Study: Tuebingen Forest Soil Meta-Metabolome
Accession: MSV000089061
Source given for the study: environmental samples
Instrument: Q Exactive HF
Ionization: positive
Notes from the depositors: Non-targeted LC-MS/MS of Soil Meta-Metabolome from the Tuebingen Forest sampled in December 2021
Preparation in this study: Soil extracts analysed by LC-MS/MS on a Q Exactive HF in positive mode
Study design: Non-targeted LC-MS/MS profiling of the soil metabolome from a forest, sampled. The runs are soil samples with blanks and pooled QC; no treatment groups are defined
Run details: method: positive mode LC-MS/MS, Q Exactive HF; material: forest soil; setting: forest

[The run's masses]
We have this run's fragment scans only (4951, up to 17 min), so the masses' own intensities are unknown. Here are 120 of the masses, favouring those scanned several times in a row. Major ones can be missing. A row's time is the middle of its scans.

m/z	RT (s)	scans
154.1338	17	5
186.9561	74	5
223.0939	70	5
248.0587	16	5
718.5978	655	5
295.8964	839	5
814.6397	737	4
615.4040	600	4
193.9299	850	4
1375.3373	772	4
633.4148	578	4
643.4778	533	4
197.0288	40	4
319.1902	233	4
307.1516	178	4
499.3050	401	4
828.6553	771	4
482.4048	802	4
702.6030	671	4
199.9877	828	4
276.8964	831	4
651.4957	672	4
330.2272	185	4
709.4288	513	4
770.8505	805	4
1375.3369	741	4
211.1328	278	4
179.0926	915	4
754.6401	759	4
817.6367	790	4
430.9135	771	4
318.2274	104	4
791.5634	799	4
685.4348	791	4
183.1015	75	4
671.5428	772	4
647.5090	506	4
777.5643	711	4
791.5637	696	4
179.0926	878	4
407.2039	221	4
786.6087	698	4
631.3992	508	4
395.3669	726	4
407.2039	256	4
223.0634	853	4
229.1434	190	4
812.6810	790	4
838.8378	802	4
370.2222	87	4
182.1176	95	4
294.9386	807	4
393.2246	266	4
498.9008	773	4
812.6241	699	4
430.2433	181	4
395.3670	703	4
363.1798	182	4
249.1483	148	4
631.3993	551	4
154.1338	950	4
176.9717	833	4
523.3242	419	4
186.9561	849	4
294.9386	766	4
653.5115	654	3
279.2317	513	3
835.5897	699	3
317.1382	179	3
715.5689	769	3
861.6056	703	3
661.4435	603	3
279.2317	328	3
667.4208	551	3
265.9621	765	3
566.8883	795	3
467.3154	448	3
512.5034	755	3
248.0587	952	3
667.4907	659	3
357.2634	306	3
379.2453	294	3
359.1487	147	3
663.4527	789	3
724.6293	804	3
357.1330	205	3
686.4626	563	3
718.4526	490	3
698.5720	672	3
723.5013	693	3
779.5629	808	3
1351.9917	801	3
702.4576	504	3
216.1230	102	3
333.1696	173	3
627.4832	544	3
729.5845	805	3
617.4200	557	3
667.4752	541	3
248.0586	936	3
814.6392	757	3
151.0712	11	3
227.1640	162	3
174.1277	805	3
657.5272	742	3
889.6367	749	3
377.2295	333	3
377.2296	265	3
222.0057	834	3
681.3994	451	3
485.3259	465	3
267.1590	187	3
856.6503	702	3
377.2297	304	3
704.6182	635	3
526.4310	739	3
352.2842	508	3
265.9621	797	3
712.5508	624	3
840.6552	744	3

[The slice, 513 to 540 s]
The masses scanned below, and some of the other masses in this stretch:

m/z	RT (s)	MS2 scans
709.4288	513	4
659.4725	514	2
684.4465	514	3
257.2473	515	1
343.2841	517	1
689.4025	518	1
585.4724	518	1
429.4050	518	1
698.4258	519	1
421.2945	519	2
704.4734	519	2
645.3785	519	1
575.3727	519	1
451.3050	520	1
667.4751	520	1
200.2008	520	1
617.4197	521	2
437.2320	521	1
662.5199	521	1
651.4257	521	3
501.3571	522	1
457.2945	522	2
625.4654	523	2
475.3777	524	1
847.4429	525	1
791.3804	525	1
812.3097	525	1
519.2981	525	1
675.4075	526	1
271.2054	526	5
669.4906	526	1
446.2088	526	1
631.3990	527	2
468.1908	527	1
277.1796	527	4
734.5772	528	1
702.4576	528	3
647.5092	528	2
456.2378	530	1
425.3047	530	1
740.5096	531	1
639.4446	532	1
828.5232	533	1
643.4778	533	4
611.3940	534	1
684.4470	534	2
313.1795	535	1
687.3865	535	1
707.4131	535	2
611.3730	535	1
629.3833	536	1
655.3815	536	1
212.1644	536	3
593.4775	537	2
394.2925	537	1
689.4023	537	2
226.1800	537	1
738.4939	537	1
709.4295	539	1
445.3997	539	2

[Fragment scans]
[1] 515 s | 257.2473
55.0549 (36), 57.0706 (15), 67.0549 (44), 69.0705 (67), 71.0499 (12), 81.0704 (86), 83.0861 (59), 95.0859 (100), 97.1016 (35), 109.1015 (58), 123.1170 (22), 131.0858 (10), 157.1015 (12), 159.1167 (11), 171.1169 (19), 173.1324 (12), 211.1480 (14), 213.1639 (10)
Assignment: Ion formula C16H33O2+; adduct and structure open. (p = 1.00).
Ranked candidates for C16H32O2 [M+H]+: 16-hydroxyhexadecan-2-one, CC(=O)CCCCCCCCCCCCCCO (0.09) | OCCCCCCC=CCCCCCCCCO (in silico) (0.08) | other (0.83)
Peaks: 55.0549 C4H7+ | 57.0706 C4H9+ | 67.0549 C5H7+ | 69.0705 C5H9+ loss of C11H24O2 | 71.0499 C4H7O+ loss of C12H26O | 81.0704 C6H9+ | 83.0861 C6H11+ loss of C10H22O2 | 95.0859 C7H11+ | 97.1016 C7H13+ loss of C9H20O2 | 109.1015 C8H13+

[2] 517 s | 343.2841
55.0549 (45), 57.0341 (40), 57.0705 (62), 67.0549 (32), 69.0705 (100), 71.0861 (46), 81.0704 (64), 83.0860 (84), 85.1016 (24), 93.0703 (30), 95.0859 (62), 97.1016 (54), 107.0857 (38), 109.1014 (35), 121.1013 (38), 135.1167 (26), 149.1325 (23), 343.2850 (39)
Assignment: Tentatively Eicosanedioic acid, O=C(O)CCCCCCCCCCCCCCCCCCC(=O)O or a related isomer (C20H38O4, [M+H]+). (p = 0.51).
Ranked candidates for C20H38O4 [M+H]+: Eicosanedioic acid, O=C(O)CCCCCCCCCCCCCCCCCCC(=O)O (0.42) | other (0.58)
Peaks: 55.0549 C4H7+ | 57.0341 C3H5O+ | 57.0705 C4H9+ | 67.0549 C5H7+ | 69.0705 C5H9+ | 71.0861 C5H11+ | 81.0704 C6H9+ | 83.0860 C6H11+ | 85.1016 C6H13+ | 93.0703 C7H9+ | 95.0859 C7H11+ | 97.1016 C7H13+ | 107.0857 C8H11+ | 109.1014 C8H13+ | 149.1325 C11H17+ | 343.2850 C20H39O4+ precursor

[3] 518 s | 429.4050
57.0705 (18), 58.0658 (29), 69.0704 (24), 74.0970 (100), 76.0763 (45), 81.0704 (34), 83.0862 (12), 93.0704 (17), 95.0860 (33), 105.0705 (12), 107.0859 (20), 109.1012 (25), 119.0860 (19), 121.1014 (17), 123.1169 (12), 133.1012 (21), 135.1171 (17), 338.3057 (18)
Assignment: Low-mass fragments fit 119.0860 C9H11+, 109.1012 C8H13+, 107.0859 C8H11+, 105.0705 C8H9+, 95.0860 C7H11+, 93.0704 C7H9+, 81.0704 C6H9+, 76.0763 C3H10NO+, 69.0704 C5H9+.

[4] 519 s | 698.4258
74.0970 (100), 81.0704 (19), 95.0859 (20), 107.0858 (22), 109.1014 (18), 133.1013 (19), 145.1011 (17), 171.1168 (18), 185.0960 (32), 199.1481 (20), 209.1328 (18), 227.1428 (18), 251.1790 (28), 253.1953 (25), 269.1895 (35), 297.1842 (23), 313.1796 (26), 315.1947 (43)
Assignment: Low-mass fragments fit 109.1014 C8H13+, 107.0858 C8H11+, 95.0859 C7H11+, 81.0704 C6H9+, 74.0970 C4H12N+.

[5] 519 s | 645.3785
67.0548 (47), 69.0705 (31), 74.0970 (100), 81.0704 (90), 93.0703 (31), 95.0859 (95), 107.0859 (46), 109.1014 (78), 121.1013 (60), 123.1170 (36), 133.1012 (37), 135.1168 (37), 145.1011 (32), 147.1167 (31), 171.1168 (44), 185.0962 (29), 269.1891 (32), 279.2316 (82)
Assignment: Low-mass fragments fit 109.1014 C8H13+, 107.0859 C8H11+, 95.0859 C7H11+, 93.0703 C7H9+, 81.0704 C6H9+.

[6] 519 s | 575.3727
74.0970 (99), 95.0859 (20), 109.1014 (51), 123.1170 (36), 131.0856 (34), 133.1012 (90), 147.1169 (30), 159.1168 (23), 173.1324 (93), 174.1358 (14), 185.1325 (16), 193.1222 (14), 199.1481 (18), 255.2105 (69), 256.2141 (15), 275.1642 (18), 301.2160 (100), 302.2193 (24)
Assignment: Low-mass fragments fit 109.1014 C8H13+, 95.0859 C7H11+.

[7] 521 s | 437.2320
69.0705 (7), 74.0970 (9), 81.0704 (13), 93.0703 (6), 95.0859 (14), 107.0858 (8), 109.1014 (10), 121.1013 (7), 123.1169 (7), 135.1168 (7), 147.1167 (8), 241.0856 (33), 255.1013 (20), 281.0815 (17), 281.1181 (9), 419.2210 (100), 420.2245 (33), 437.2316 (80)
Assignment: Likely formula C27H32O5 ([M+H]+, ion C27H33O5+). (p = 0.81).
Peaks: 69.0705 C5H9+ | 81.0704 C6H9+ | 93.0703 C7H9+ | 95.0859 C7H11+ | 107.0858 C8H11+ | 109.1014 C8H13+ | 241.0856 C15H13O3+ loss of C12H20O2 | 255.1013 C16H15O3+ loss of C11H18O2 | 281.0815 C17H13O4+ loss of C10H20O | 281.1181 C18H17O3+ loss of C9H16O2 | 419.2210 C27H31O4+ loss of H2O | 437.2316 C27H33O5+ precursor

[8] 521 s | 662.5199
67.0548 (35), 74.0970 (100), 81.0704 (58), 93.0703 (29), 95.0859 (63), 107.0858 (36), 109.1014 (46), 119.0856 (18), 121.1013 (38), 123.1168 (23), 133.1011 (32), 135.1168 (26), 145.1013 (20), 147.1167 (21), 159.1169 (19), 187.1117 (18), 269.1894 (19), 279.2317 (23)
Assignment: Formula candidates: C36H72NO9+ 0.74. Assuming C36H72NO9+: fragments: 279.2317 C18H31O2+, 269.1894 C19H25O+, 187.1117 C13H15O+, 119.0856 C9H11+, 109.1014 C8H13+, 107.0858 C8H11+, 95.0859 C7H11+, 93.0703 C7H9+, 81.0704 C6H9+, 67.0548 C5H7+.

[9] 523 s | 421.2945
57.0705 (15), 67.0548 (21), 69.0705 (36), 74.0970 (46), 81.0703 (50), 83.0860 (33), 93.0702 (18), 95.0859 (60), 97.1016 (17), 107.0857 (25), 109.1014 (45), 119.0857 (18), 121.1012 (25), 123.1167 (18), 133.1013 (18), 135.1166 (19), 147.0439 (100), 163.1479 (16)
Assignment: Likely formula C25H40O5 ([M+H]+, ion C25H41O5+). (p = 0.94).
Peaks: 57.0705 C4H9+ | 67.0548 C5H7+ | 69.0705 C5H9+ | 81.0703 C6H9+ | 83.0860 C6H11+ | 93.0702 C7H9+ | 95.0859 C7H11+ | 97.1016 C7H13+ | 107.0857 C8H11+ | 109.1014 C8H13+ | 119.0857 C9H11+ | 147.0439 C9H7O2+ | 163.1479 C12H19+

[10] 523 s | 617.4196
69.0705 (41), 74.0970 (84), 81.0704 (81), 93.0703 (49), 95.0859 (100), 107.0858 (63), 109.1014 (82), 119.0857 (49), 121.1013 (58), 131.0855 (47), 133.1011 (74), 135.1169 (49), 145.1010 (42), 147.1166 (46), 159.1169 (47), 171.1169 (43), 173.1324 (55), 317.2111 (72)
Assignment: Ion formula probably C40H57O5+. The call may need more than this one scan. (p = 0.61).
Peaks: 69.0705 C5H9+ | 81.0704 C6H9+ | 93.0703 C7H9+ | 95.0859 C7H11+ | 107.0858 C8H11+ | 109.1014 C8H13+ | 119.0857 C9H11+ | 317.2111 C20H29O3+

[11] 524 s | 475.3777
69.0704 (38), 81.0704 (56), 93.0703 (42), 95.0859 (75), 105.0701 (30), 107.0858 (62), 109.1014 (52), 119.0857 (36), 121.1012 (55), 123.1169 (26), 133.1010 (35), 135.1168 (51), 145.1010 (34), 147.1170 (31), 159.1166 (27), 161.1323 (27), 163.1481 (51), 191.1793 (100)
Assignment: Ion formula C30H51O4+; adduct and structure open. (p = 1.00). Class: Prenol lipids.
Peaks: 69.0704 C5H9+ | 81.0704 C6H9+ | 93.0703 C7H9+ | 95.0859 C7H11+ | 105.0701 C8H9+ | 107.0858 C8H11+ | 109.1014 C8H13+ | 119.0857 C9H11+ | 161.1323 C12H17+ | 163.1481 C12H19+ | 191.1793 C14H23+

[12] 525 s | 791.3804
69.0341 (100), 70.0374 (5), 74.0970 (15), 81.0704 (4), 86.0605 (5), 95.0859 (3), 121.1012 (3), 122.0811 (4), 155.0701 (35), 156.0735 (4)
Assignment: Low-mass fragments fit 155.0701 C8H11O3+, 86.0605 C4H8NO+, 74.0970 C4H12N+, 69.0341 C4H5O+.

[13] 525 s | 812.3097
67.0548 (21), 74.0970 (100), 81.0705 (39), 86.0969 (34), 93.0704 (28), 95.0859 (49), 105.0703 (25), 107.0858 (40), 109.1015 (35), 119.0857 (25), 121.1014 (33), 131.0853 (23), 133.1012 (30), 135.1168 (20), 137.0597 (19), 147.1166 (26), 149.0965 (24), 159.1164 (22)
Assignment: Low-mass fragments fit 119.0857 C9H11+, 109.1015 C8H13+, 107.0858 C8H11+, 105.0703 C8H9+, 95.0859 C7H11+, 93.0704 C7H9+, 86.0969 C5H12N+, 74.0970 C4H12N+, 67.0548 C5H7+.

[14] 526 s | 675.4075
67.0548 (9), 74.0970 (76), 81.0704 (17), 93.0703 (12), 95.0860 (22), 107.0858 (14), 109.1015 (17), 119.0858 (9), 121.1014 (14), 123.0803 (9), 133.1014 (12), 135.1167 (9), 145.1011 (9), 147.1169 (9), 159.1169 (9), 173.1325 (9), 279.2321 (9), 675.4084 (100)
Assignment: Ion formula probably C36H60NaO10+. Another ion of the same compound would help confirm this. (p = 0.72).
Peaks: 67.0548 C5H7+ | 81.0704 C6H9+ | 93.0703 C7H9+ | 95.0860 C7H11+ | 107.0858 C8H11+ | 109.1015 C8H13+ | 119.0858 C9H11+ | 123.0803 C8H11O+ | 279.2321 C18H31O2+ | 675.4084 C36H60NaO10+ precursor

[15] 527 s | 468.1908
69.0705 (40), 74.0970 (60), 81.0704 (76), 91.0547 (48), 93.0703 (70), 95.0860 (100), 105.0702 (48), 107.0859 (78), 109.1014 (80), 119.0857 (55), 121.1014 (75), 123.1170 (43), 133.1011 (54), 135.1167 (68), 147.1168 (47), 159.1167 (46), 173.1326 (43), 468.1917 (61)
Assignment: Low-mass fragments fit 119.0857 C9H11+, 109.1014 C8H13+, 107.0859 C8H11+, 105.0702 C8H9+, 95.0860 C7H11+, 93.0703 C7H9+, 91.0547 C7H7+, 81.0704 C6H9+, 74.0970 C4H12N+.

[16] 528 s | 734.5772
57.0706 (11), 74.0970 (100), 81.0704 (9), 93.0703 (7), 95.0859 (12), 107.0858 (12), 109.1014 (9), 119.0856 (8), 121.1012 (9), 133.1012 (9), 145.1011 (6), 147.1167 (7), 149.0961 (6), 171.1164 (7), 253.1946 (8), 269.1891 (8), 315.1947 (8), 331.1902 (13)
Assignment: Low-mass fragments fit 119.0856 C9H11+, 109.1014 C8H13+, 107.0858 C8H11+, 95.0859 C7H11+, 93.0703 C7H9+, 81.0704 C6H9+, 74.0970 C4H12N+.

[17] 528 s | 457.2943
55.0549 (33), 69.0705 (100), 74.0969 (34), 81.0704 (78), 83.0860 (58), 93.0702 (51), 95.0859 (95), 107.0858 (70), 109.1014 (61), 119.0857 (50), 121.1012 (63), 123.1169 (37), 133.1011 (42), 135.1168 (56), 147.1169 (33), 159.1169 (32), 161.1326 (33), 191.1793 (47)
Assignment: Ion formula C28H41O5+; adduct and structure open. (p = 0.95).
Peaks: 55.0549 C4H7+ | 69.0705 C5H9+ | 81.0704 C6H9+ | 83.0860 C6H11+ | 93.0702 C7H9+ | 95.0859 C7H11+ | 107.0858 C8H11+ | 109.1014 C8H13+ | 119.0857 C9H11+ | 161.1326 C12H17+ | 191.1793 C14H23+

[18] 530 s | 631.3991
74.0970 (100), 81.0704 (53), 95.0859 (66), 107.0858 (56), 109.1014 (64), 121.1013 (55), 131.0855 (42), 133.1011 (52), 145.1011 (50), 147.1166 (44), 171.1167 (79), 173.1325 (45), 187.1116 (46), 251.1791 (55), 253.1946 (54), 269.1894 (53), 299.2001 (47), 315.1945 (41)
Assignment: Low-mass fragments fit 109.1014 C8H13+, 107.0858 C8H11+, 95.0859 C7H11+, 81.0704 C6H9+, 74.0970 C4H12N+.

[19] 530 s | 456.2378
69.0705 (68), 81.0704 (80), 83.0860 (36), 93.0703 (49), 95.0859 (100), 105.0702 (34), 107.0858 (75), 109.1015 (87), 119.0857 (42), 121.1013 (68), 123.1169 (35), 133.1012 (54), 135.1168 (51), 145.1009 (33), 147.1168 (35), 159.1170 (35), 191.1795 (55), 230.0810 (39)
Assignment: Formula candidates: C26H34NO6+ 0.85. Assuming C26H34NO6+: assigned product ions: 230.0810 C13H12NO3+, 191.1795 C14H23+, 119.0857 C9H11+, 109.1015 C8H13+, 107.0858 C8H11+, 105.0702 C8H9+, 95.0859 C7H11+, 93.0703 C7H9+, 83.0860 C6H11+, 81.0704 C6H9+, 69.0705 C5H9+. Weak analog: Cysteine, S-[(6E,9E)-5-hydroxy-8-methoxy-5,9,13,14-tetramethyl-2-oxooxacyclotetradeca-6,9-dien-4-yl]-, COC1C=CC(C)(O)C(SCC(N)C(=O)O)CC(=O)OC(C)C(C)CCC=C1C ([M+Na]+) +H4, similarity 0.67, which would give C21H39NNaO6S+.

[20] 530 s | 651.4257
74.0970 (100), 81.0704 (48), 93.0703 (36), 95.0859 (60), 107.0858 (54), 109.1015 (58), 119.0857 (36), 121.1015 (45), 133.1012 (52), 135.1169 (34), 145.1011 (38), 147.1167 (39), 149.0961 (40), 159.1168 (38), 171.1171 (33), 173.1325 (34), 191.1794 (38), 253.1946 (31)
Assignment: Ion formula probably C40H59O7+. Another ion of the same compound would help confirm this. (p = 0.73).
Peaks: 81.0704 C6H9+ | 93.0703 C7H9+ | 95.0859 C7H11+ | 107.0858 C8H11+ | 109.1015 C8H13+ | 119.0857 C9H11+ | 191.1794 C14H23+ | 253.1946 C19H25+

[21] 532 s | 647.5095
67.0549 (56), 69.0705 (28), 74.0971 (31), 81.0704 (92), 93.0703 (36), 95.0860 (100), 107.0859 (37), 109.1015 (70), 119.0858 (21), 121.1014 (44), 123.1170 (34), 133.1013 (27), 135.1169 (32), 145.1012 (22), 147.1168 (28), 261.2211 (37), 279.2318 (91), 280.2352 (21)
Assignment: Low-mass fragments fit 119.0858 C9H11+, 109.1015 C8H13+, 107.0859 C8H11+, 95.0860 C7H11+, 93.0703 C7H9+, 81.0704 C6H9+.

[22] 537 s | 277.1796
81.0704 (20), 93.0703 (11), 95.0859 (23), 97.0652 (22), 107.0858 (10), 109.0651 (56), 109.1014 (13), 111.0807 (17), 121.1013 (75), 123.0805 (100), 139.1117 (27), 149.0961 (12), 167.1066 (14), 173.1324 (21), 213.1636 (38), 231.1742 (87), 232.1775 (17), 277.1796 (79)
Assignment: Ion formula C17H25O3+; adduct and structure open. (p = 1.00).
Peaks: 81.0704 C6H9+ loss of C11H16O3 | 93.0703 C7H9+ loss of C10H16O3 | 95.0859 C7H11+ loss of C10H14O3 | 97.0652 C6H9O+ loss of C11H16O2 | 107.0858 C8H11+ loss of C9H14O3 | 109.0651 C7H9O+ loss of C10H16O2 | 109.1014 C8H13+ loss of C9H12O3 | 111.0807 C7H11O+ loss of C10H14O2 | 123.0805 C8H11O+ loss of C9H14O2 | 139.1117 C9H15O+ loss of C8H10O2 | 167.1066 C10H15O2+ loss of C7H10O | 213.1636 C16H21+ loss of CH2O2 + H2O | 231.1742 C16H23O+ loss of CH2O2 | 277.1796 C17H25O3+ precursor

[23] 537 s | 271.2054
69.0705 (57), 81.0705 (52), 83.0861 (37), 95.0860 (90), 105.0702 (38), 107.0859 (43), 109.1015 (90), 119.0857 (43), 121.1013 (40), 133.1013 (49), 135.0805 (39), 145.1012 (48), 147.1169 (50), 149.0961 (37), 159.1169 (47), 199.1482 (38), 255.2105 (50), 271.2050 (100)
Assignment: Ion formula C19H27O+; adduct and structure open. (p = 1.00).
Peaks: 69.0705 C5H9+ | 81.0705 C6H9+ loss of C13H18O | 83.0861 C6H11+ loss of C13H16O | 95.0860 C7H11+ loss of C12H16O | 105.0702 C8H9+ loss of C11H18O | 107.0859 C8H11+ loss of C11H16O | 109.1015 C8H13+ loss of C11H14O | 119.0857 C9H11+ loss of C10H16O | 135.0805 C9H11O+ loss of C10H16 | 199.1482 C15H19+ loss of C4H8O | 271.2050 C19H27O+ precursor

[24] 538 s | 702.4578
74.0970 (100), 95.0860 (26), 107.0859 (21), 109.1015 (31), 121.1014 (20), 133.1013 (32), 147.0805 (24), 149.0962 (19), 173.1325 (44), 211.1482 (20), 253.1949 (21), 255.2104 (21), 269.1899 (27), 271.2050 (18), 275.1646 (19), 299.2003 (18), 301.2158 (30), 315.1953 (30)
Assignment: Ion formula probably C40H64NO9+. (p = 0.56).
Peaks: 95.0860 C7H11+ | 107.0859 C8H11+ | 109.1015 C8H13+ | 147.0805 C10H11O+ | 211.1482 C16H19+ | 253.1949 C19H25+ | 255.2104 C19H27+ | 269.1899 C19H25O+ | 271.2050 C19H27O+ | 275.1646 C17H23O3+ | 299.2003 C20H27O2+ | 301.2158 C20H29O2+ | 315.1953 C20H27O3+

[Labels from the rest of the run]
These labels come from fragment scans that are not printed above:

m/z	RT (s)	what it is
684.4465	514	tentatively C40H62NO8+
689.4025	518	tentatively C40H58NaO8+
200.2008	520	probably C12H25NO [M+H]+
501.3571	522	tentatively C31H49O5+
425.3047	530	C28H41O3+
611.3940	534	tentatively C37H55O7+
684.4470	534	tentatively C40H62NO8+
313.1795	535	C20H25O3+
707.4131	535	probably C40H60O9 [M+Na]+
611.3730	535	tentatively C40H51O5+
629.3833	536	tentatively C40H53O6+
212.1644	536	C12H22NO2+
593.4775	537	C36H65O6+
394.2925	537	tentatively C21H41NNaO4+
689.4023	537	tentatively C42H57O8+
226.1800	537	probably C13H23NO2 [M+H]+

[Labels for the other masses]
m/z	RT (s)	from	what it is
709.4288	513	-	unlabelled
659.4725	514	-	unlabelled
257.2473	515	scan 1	C16H33O2+
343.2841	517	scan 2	tentatively Eicosanedioic acid or an isomer, C20H38O4 [M+H]+
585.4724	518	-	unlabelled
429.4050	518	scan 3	unlabelled
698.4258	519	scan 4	unlabelled
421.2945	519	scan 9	probably C25H40O5 [M+H]+
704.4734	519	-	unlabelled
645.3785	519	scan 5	unlabelled
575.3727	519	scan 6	unlabelled
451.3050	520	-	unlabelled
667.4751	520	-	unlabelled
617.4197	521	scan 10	tentatively C40H57O5+
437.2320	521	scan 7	probably C27H32O5 [M+H]+
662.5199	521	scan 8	unlabelled
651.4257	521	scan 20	tentatively C40H59O7+
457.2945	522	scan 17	C28H41O5+
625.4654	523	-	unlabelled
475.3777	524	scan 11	C30H51O4+
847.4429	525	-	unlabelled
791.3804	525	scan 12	unlabelled
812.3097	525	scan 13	unlabelled
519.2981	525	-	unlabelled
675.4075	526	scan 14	tentatively C36H60NaO10+
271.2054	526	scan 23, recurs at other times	C19H27O+ (perhaps background, or a peak's tail)
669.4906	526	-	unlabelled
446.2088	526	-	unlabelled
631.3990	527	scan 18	unlabelled
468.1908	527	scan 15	unlabelled
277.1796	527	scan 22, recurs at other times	C17H25O3+ (perhaps background, or a peak's tail)
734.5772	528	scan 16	unlabelled
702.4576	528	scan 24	tentatively C40H64NO9+
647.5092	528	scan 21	unlabelled
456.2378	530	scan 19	unlabelled
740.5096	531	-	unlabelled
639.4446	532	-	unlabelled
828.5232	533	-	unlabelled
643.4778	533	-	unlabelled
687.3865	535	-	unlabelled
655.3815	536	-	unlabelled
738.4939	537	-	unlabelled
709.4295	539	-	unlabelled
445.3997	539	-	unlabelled